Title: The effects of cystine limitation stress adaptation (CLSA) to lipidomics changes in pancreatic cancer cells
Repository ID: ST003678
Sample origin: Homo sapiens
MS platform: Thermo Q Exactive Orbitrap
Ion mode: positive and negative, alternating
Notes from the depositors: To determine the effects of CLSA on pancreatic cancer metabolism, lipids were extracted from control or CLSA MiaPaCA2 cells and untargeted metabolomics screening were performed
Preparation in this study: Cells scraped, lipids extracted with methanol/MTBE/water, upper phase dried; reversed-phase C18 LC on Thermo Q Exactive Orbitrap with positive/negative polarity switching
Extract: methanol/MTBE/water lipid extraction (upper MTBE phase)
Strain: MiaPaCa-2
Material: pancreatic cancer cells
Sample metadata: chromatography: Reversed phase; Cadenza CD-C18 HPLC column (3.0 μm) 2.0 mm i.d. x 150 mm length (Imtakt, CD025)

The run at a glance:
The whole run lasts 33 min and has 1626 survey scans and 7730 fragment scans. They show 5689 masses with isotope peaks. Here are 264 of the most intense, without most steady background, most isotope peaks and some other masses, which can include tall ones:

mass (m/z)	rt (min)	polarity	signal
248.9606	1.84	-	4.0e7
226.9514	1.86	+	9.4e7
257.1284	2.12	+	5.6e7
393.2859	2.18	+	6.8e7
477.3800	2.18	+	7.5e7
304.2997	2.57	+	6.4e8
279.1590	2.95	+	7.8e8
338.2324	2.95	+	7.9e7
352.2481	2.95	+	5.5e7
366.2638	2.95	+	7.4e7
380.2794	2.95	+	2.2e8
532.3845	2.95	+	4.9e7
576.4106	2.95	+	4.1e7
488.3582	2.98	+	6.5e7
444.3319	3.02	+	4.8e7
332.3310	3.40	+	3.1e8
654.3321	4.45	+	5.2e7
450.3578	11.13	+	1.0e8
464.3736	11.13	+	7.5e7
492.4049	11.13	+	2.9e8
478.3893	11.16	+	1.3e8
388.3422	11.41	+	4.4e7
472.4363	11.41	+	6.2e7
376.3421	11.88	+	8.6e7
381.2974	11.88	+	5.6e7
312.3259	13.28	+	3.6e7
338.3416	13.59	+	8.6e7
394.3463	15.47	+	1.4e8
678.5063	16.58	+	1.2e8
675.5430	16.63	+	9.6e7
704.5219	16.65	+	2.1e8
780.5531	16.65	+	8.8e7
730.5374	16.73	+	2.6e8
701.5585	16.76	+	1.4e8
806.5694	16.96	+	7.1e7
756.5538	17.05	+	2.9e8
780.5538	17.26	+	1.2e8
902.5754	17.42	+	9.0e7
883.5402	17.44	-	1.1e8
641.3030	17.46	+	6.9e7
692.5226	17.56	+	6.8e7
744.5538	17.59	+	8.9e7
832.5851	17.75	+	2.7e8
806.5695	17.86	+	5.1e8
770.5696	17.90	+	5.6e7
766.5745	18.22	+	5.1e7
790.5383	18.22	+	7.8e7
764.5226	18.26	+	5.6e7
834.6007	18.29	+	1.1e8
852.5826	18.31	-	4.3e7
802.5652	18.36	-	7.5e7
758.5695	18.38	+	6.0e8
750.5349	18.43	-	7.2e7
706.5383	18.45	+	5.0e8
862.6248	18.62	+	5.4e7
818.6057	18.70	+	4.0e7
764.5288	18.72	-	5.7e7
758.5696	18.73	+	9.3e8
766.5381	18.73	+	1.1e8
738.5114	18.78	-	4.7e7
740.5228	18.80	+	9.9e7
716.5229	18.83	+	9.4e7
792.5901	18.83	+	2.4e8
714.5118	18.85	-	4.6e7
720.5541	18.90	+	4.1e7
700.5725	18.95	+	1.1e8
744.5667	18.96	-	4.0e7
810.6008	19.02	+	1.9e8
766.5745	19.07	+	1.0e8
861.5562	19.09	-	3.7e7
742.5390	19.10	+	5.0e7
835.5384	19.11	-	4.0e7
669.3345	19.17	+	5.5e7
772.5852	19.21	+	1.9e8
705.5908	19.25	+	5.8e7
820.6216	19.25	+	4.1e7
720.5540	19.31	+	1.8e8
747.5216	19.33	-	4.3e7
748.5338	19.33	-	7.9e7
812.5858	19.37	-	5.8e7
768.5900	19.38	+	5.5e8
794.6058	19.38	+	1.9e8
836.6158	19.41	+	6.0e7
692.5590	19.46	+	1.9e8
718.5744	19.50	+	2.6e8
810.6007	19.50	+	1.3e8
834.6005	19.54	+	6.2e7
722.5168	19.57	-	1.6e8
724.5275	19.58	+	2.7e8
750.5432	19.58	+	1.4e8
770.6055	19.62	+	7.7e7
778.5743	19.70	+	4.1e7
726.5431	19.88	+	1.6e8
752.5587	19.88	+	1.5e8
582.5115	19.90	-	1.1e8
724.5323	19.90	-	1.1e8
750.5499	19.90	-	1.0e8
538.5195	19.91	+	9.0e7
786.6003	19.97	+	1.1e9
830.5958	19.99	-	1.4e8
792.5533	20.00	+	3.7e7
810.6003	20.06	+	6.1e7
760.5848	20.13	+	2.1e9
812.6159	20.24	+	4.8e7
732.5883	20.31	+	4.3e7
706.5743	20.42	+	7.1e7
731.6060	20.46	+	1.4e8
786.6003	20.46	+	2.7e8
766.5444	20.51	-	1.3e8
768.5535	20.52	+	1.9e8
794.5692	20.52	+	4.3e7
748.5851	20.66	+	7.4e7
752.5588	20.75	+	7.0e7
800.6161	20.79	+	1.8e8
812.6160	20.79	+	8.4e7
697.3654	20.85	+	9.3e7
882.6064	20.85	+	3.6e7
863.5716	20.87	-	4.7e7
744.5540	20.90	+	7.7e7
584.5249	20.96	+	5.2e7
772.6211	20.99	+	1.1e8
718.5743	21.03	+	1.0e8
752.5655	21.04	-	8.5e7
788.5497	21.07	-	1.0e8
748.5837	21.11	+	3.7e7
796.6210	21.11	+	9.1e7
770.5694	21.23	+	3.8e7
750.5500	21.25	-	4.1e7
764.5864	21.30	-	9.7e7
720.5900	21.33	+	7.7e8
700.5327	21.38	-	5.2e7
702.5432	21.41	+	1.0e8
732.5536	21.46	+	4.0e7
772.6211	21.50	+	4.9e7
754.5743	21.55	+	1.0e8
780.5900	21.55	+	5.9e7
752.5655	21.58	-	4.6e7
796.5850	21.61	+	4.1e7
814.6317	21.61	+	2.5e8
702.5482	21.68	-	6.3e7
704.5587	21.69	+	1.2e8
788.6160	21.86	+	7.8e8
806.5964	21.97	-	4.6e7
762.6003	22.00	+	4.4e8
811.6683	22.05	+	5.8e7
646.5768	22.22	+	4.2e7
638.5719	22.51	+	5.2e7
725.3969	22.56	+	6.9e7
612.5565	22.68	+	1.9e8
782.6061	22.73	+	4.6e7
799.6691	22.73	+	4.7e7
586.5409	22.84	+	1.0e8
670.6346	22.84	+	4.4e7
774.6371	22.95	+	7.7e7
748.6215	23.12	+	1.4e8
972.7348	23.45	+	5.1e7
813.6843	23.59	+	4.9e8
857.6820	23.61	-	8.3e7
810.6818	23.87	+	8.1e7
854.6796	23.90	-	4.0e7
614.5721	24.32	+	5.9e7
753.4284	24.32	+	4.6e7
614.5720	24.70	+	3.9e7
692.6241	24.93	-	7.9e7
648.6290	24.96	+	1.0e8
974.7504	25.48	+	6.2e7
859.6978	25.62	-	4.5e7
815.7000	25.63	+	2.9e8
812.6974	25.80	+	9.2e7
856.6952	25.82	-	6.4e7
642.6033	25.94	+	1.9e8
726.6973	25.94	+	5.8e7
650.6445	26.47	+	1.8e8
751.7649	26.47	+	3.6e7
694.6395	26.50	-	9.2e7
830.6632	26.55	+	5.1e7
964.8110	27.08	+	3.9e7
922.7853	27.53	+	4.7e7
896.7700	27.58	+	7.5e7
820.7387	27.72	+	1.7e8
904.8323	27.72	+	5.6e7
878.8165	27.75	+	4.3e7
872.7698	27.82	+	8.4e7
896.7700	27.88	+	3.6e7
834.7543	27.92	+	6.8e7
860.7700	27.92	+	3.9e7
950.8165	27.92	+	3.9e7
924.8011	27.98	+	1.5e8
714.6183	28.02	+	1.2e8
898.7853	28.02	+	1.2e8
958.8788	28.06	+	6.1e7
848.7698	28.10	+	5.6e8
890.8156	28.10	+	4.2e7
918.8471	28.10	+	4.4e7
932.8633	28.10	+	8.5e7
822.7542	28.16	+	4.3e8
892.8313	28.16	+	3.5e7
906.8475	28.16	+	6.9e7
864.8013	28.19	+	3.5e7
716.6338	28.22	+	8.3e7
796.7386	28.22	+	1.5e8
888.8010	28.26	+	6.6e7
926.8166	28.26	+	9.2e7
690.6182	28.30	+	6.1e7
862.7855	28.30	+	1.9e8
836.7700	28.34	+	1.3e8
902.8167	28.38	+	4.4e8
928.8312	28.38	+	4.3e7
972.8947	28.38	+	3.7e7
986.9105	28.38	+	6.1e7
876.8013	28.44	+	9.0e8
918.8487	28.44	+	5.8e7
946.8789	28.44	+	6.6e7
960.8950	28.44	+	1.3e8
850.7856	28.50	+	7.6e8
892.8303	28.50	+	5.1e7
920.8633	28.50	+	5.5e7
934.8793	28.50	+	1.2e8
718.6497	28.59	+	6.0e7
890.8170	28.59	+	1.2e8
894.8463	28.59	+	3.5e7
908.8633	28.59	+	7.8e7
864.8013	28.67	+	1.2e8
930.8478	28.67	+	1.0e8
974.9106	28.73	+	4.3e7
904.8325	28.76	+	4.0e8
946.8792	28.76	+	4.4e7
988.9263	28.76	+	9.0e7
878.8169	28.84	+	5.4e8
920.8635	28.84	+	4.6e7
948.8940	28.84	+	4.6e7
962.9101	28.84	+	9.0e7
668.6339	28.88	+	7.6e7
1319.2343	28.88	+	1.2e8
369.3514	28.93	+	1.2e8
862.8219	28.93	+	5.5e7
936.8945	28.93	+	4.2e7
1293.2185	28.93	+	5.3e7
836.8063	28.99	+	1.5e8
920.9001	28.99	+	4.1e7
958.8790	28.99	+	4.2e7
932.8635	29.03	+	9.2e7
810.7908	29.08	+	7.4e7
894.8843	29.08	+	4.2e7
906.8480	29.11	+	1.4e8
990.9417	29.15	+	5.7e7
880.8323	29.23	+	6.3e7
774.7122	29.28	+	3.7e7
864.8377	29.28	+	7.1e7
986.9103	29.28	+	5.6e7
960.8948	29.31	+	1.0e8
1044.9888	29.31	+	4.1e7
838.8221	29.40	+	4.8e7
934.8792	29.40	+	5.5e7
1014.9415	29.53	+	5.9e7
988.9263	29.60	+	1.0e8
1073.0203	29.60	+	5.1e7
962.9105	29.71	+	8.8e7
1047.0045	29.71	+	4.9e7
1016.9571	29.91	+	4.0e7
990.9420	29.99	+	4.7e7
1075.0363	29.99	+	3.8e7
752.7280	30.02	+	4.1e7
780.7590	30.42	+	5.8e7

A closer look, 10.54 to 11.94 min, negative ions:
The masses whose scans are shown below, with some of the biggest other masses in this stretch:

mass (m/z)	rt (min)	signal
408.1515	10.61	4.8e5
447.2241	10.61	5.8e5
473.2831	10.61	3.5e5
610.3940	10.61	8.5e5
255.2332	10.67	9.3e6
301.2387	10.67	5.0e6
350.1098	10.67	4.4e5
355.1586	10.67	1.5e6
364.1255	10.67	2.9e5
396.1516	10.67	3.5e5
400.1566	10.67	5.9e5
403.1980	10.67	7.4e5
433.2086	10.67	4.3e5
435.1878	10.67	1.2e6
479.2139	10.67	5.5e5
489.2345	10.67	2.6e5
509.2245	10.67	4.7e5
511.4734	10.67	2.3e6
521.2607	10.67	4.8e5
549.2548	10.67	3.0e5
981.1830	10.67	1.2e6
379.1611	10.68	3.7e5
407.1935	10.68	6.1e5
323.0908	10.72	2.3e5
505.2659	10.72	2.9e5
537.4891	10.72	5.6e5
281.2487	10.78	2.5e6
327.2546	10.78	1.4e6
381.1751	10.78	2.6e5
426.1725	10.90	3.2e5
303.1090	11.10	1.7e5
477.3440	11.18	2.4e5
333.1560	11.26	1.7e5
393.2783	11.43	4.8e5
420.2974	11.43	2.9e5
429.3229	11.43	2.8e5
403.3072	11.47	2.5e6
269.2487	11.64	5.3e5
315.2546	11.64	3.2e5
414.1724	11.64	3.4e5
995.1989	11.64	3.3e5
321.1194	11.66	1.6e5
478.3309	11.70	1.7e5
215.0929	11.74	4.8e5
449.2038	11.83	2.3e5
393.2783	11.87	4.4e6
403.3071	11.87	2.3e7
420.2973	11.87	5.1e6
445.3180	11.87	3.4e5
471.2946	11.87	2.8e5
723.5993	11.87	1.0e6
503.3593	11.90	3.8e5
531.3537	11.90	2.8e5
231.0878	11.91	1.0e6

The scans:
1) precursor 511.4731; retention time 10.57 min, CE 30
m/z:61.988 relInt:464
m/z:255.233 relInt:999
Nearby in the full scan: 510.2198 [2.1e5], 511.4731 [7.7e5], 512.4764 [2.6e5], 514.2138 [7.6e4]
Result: Composition C32H63O4-; not identified further.
Fragment ions: 255.233: C16H31O2-

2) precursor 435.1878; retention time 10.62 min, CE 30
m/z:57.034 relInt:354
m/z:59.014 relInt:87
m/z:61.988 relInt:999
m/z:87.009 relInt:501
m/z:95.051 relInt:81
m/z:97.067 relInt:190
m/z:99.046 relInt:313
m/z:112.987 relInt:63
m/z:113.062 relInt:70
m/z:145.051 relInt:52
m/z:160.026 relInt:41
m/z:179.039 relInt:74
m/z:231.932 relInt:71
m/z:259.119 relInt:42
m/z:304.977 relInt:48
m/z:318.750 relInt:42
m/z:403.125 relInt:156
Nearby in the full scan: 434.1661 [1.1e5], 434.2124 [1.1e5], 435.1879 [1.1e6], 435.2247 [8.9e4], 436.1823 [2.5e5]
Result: Best ion formula, uncertain: C19H31O11-. This ion alone may not settle the call.
Fragment ions: 57.034: C3H5O-; 59.014: C2H3O2-; 87.009: C3H3O3-; 95.051: C6H7O-; 97.067: C6H9O-; 99.046: C5H7O2-; 113.062: C6H9O2-; 145.051: C6H9O4-; 259.119: C12H19O6- (loss of C7H12O5)

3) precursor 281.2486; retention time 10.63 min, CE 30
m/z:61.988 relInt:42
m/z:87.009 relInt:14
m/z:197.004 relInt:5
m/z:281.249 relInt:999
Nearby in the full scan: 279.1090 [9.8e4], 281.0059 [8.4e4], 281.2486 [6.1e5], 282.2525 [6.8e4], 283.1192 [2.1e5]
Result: Composition C18H33O2-; not identified further.

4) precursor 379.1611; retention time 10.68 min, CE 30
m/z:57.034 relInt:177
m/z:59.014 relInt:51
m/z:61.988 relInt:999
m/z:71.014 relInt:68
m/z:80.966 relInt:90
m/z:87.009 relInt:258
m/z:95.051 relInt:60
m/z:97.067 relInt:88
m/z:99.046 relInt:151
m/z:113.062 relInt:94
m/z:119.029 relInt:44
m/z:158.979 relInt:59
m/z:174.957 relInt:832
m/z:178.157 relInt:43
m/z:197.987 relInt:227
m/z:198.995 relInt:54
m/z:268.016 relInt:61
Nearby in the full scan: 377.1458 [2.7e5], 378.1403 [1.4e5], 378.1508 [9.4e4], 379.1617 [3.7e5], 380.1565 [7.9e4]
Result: Fragments with one fitting formula: 95.051 C6H7O-, 87.009 C3H3O3-, 71.014 C3H3O2-, 59.014 C2H3O2-, 57.034 C3H5O-. Formula: undetermined. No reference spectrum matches.

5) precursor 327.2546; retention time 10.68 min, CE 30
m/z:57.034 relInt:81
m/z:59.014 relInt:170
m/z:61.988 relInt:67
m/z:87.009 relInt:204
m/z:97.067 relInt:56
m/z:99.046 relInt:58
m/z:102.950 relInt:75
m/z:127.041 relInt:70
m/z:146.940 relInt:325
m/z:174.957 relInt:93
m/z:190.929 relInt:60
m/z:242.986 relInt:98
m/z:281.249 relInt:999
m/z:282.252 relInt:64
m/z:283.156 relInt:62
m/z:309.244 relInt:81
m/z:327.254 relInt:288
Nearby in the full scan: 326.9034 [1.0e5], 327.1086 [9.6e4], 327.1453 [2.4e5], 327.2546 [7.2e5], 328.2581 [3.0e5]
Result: Composition C19H35O4-; not identified further.
Fragment ions: 57.034: C3H5O-; 59.014: C2H3O2-; 87.009: C3H3O3-; 97.067: C6H9O-; 127.041: C6H7O3-; 281.249: C18H33O2- (loss of CH2O2); 309.244: C19H33O3- (loss of H2O); 327.254: C19H35O4- precursor

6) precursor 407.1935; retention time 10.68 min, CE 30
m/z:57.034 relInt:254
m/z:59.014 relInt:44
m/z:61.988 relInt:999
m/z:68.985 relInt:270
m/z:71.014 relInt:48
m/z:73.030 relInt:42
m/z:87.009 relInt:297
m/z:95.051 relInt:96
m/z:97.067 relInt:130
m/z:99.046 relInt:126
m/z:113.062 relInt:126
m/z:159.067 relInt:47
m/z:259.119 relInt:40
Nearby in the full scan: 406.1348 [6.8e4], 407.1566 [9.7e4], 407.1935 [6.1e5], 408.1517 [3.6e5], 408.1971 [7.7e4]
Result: Fragments with one fitting formula: 87.009 C3H3O3-, 57.034 C3H5O-. Formula candidates: C19H27N4O6- 0.11. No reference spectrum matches.

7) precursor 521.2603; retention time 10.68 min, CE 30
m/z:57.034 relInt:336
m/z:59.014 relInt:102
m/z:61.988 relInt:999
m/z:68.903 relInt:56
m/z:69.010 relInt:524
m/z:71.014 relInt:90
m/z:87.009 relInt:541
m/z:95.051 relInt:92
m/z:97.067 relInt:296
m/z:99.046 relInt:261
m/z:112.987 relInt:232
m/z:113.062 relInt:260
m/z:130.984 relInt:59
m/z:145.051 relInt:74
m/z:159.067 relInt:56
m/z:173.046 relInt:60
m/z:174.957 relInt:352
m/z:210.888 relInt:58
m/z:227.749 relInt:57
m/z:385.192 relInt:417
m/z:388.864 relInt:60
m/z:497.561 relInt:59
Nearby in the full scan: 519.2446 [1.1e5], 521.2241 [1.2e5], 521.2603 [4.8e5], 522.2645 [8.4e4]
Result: Best ion formula, uncertain: C24H41O12-. This spectrum alone may not be enough to confirm it. Some main peaks are unassigned, so the spectrum may be mixed.

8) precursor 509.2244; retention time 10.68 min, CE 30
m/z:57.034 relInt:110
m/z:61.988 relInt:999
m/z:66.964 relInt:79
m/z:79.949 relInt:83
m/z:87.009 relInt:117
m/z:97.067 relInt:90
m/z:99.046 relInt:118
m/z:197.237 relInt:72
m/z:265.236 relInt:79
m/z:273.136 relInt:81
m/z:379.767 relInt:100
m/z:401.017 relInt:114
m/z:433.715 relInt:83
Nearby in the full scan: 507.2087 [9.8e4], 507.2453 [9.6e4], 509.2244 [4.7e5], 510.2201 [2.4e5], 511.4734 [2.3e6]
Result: Fragments with one fitting formula: 87.009 C3H3O3-, 57.034 C3H5O-. Formula: undetermined. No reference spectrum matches.

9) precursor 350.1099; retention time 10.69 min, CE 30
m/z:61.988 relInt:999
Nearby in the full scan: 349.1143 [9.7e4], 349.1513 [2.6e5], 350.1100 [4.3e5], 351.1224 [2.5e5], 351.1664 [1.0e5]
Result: Formula candidates: C13H20NO10- 0.78; C14H24NO5S2- 0.11. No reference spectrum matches.

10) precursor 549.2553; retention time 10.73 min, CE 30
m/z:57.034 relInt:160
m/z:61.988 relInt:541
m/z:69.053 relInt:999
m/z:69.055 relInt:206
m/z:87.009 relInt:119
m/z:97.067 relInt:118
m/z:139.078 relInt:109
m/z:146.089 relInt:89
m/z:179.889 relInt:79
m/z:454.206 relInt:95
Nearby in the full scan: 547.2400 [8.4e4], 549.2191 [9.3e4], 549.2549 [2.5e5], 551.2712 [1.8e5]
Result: Fragments with one fitting formula: 87.009 C3H3O3-, 57.034 C3H5O-. Formula: undetermined. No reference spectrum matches.

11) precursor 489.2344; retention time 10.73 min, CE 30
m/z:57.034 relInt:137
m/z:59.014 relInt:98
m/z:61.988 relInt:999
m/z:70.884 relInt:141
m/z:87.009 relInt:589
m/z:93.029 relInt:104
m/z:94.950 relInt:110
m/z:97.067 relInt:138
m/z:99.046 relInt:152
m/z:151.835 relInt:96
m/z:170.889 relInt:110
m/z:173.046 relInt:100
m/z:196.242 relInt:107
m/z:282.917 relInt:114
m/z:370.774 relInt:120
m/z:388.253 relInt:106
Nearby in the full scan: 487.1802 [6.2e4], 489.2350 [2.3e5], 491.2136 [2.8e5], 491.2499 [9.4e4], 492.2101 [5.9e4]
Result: Fragments with one fitting formula: 87.009 C3H3O3-, 59.014 C2H3O2-, 57.034 C3H5O-. Formula: undetermined. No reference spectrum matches.

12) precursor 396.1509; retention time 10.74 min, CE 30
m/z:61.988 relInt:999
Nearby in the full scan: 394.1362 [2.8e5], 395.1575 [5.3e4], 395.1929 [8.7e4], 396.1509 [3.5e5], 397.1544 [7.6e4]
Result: Formula candidates: C15H26NO11- 0.77. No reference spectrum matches.

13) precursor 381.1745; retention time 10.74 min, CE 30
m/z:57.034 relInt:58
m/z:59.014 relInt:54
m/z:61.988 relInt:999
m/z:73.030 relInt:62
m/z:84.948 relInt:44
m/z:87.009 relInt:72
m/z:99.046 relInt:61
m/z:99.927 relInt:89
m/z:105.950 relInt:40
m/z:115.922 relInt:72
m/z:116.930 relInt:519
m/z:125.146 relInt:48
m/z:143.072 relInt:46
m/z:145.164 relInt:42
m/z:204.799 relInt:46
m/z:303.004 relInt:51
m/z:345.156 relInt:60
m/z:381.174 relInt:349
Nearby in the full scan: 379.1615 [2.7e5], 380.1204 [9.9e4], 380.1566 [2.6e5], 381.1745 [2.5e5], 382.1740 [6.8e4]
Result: Fragments with one fitting formula: 87.009 C3H3O3-, 73.030 C3H5O2-, 59.014 C2H3O2-, 57.034 C3H5O-. Formula: undetermined. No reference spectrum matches.

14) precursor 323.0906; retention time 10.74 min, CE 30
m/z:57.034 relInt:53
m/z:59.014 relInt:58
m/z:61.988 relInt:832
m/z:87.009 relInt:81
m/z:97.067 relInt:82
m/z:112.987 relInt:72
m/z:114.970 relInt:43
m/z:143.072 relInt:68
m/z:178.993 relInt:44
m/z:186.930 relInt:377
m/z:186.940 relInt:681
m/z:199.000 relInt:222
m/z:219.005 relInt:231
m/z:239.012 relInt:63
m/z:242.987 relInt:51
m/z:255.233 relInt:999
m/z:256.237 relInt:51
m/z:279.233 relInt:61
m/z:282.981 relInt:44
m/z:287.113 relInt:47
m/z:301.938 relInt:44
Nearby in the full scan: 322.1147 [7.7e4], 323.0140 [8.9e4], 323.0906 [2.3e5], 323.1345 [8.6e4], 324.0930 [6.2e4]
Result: Fragments with one fitting formula: 143.072 C7H11O3-, 87.009 C3H3O3-, 59.014 C2H3O2-, 57.034 C3H5O-. Formula: undetermined. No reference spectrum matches. The spectrum may be mixed.

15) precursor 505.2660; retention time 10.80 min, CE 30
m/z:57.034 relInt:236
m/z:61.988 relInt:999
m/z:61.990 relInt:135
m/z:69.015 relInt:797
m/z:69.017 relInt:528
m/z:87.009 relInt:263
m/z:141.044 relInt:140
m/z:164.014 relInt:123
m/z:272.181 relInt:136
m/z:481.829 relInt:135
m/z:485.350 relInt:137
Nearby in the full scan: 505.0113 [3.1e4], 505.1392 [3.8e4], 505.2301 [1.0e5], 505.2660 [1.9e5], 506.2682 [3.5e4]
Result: Fragments with one fitting formula: 87.009 C3H3O3-, 57.034 C3H5O-. Formula: undetermined. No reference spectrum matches.

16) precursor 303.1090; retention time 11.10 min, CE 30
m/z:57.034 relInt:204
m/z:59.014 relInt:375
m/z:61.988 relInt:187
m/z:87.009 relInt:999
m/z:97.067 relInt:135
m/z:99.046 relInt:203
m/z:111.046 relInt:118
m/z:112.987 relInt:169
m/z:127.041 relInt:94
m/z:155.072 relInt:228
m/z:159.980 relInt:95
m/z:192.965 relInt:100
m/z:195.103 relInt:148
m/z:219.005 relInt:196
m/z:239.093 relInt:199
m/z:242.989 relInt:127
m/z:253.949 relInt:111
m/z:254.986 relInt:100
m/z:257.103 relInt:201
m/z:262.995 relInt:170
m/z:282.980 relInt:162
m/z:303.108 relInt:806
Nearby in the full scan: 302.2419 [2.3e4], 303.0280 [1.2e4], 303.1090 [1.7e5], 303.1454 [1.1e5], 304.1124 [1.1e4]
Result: Precursor loses CH2O2 to 257.103, CH2O2 + H2O to 239.093. Formula candidates: C13H19O8- 0.52. Assuming C13H19O8-: fragment formulas: 257.103 C12H17O6-, 239.093 C12H15O5-, 195.103 C11H15O3-, 155.072 C8H11O3-, 111.046 C6H7O2-, 99.046 C5H7O2-, 87.009 C3H3O3-, 59.014 C2H3O2-, 57.034 C3H5O-. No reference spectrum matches.

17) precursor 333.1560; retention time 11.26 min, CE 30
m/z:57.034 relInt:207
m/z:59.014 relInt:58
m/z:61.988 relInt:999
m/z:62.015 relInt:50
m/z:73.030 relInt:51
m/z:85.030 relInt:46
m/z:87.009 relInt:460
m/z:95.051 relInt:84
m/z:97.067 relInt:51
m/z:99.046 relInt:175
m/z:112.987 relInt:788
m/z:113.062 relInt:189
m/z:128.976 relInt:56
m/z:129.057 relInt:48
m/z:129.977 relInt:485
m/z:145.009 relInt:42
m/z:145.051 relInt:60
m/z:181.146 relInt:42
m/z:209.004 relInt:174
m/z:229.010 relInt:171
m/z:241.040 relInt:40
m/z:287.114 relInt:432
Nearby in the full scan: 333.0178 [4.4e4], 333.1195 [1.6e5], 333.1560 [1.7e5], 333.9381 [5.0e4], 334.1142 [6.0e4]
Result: Best ion formula, uncertain: C15H25O8-. This spectrum alone may not be enough to confirm it. The spectrum may be mixed.

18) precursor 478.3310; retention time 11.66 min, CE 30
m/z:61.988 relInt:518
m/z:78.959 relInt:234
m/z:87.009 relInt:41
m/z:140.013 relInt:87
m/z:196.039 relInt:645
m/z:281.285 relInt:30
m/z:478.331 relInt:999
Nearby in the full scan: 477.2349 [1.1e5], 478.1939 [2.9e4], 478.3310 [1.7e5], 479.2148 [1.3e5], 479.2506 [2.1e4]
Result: Composition C24H49NO6P-; not identified further.
Fragment ions: 78.959: O3P-; 87.009: C3H3O3-; 140.013: C2H7NO4P-; 196.039: C5H11NO5P-; 281.285: C19H37O- (loss of C5H12NO5P); 478.331: C24H49NO6P- precursor

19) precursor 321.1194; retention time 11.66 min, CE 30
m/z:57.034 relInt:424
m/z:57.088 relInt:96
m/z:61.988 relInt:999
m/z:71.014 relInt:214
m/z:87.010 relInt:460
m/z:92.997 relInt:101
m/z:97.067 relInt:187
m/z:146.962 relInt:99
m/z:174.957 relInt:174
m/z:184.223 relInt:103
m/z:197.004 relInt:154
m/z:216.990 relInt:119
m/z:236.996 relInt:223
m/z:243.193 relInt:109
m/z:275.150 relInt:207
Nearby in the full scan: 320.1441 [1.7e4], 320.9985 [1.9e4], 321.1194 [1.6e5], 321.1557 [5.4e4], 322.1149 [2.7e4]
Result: Best ion formula, uncertain: C13H21O9-. This ion alone may not settle the call. Some main peaks are unassigned, so the spectrum may be mixed.

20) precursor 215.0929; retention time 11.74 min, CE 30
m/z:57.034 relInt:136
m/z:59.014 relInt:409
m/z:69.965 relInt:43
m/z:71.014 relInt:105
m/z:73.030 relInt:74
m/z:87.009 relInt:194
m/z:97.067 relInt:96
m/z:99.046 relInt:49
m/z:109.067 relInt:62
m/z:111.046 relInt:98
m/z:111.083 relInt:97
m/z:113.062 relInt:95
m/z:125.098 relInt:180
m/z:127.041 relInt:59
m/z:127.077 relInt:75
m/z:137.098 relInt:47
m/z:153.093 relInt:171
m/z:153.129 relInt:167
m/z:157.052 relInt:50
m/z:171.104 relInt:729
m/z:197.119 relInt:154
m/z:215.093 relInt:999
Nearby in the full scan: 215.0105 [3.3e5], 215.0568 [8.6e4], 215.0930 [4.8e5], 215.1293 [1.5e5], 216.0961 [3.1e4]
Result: Best ion formula, uncertain: C10H15O5-. The spectrum may be mixed.
Fragment ions: 57.034: C3H5O- (loss of C7H10O4); 59.014: C2H3O2- (loss of C8H12O3); 71.014: C3H3O2- (loss of C7H12O3); 73.030: C3H5O2- (loss of C7H10O3); 87.009: C3H3O3- (loss of C7H12O2); 97.067: C6H9O- (loss of C4H6O4); 109.067: C7H9O- (loss of C3H6O4); 113.062: C6H9O2- (loss of C4H6O3); 125.098: C8H13O- (loss of C2H2O4); 127.041: C6H7O3- (loss of C4H8O2); 127.077: C7H11O2- (loss of C3H4O3); 137.098: C9H13O- (loss of CH2O4); 153.093: C9H13O2- (loss of CH2O3); 157.052: C7H9O4- (loss of C3H6O); 171.104: C9H15O3- (loss of CO2); 215.093: C10H15O5- precursor

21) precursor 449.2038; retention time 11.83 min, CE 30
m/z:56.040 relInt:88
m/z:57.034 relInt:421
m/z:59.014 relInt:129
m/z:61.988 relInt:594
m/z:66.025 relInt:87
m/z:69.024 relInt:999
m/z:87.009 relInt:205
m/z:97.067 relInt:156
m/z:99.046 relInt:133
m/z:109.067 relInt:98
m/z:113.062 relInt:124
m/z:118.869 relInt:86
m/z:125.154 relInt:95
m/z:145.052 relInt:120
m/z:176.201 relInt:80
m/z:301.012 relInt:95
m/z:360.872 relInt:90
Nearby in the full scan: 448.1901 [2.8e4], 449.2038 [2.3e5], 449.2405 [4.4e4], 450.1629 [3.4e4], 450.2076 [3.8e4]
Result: Fragments with one fitting formula: 109.067 C7H9O-, 87.009 C3H3O3-, 59.014 C2H3O2-, 57.034 C3H5O-. Formula: undetermined. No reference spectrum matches.

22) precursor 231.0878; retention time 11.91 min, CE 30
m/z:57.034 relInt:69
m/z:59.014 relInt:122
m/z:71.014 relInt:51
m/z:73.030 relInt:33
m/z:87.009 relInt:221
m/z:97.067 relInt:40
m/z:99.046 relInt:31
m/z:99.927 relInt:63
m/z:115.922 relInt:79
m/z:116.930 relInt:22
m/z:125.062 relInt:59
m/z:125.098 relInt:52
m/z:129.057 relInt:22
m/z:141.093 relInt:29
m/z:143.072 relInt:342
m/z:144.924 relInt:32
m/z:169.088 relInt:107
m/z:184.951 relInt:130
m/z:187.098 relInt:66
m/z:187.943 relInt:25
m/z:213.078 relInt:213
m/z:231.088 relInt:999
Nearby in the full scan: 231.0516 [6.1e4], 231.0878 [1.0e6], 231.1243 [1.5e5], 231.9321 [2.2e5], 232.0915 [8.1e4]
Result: Composition C10H15O6-; not identified further.
Fragment ions: 57.034: C3H5O- (loss of C7H10O5); 59.014: C2H3O2- (loss of C8H12O4); 71.014: C3H3O2- (loss of C7H12O4); 73.030: C3H5O2- (loss of C7H10O4); 87.009: C3H3O3- (loss of C7H12O3); 97.067: C6H9O- (loss of C4H6O5); 99.046: C5H7O2- (loss of C5H8O4); 125.062: C7H9O2- (loss of C3H6O4); 125.098: C8H13O- (loss of C2H2O5); 129.057: C6H9O3- (loss of C4H6O3); 143.072: C7H11O3- (loss of C3H4O3); 169.088: C9H13O3- (loss of CH2O3); 187.098: C9H15O4- (loss of CO2); 213.078: C10H13O5- (loss of H2O); 231.088: C10H15O6- precursor

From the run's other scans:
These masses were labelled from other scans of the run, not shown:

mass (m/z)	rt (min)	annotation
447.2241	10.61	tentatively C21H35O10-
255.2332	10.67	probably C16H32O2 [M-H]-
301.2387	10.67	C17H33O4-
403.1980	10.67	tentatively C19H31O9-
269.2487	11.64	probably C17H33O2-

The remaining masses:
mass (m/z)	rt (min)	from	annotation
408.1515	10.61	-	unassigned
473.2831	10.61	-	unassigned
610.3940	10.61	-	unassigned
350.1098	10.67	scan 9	unassigned
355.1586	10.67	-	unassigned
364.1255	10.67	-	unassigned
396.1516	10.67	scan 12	unassigned
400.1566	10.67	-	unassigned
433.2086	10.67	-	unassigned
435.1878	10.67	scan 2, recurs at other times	tentatively C19H31O11- (perhaps background, or a peak's tail)
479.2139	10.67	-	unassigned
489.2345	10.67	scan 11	unassigned
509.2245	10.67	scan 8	unassigned
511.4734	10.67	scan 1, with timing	probably [2M-H]- of the molecule that gives 255.2332 (C16H32O2)
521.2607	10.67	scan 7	tentatively C24H41O12- (the spectrum may be mixed)
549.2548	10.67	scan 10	unassigned
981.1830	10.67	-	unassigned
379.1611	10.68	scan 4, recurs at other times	unassigned (perhaps background, or a peak's tail)
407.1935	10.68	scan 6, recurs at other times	unassigned (perhaps background, or a peak's tail)
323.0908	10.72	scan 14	unassigned
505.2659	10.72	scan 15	unassigned
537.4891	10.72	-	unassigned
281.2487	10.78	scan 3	probably C18H33O2-
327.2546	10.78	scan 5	C19H35O4-
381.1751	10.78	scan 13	unassigned
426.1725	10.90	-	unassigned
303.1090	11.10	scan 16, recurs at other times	unassigned (perhaps background, or a peak's tail)
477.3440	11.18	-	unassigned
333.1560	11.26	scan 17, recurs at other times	tentatively C15H25O8- (the spectrum may be mixed) (perhaps background, or a peak's tail)
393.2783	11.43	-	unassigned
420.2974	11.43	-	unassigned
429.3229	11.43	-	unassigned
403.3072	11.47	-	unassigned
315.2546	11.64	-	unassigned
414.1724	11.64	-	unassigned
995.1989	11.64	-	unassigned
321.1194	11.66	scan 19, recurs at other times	tentatively C13H21O9- (the spectrum may be mixed) (perhaps background, or a peak's tail)
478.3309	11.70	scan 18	C24H49NO6P-
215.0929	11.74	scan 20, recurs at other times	tentatively C10H15O5- (the spectrum may be mixed) (perhaps background, or a peak's tail)
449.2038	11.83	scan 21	unassigned
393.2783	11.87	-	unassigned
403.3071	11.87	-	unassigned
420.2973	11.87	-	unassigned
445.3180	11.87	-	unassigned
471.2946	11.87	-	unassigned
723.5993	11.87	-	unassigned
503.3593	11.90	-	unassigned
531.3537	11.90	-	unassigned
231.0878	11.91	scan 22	C10H15O6-

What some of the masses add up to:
- At 10.67 min, 2 masses probably come from one molecule, C16H32O2: 255.2332 [M-H]- and 511.4734 [2M-H]-.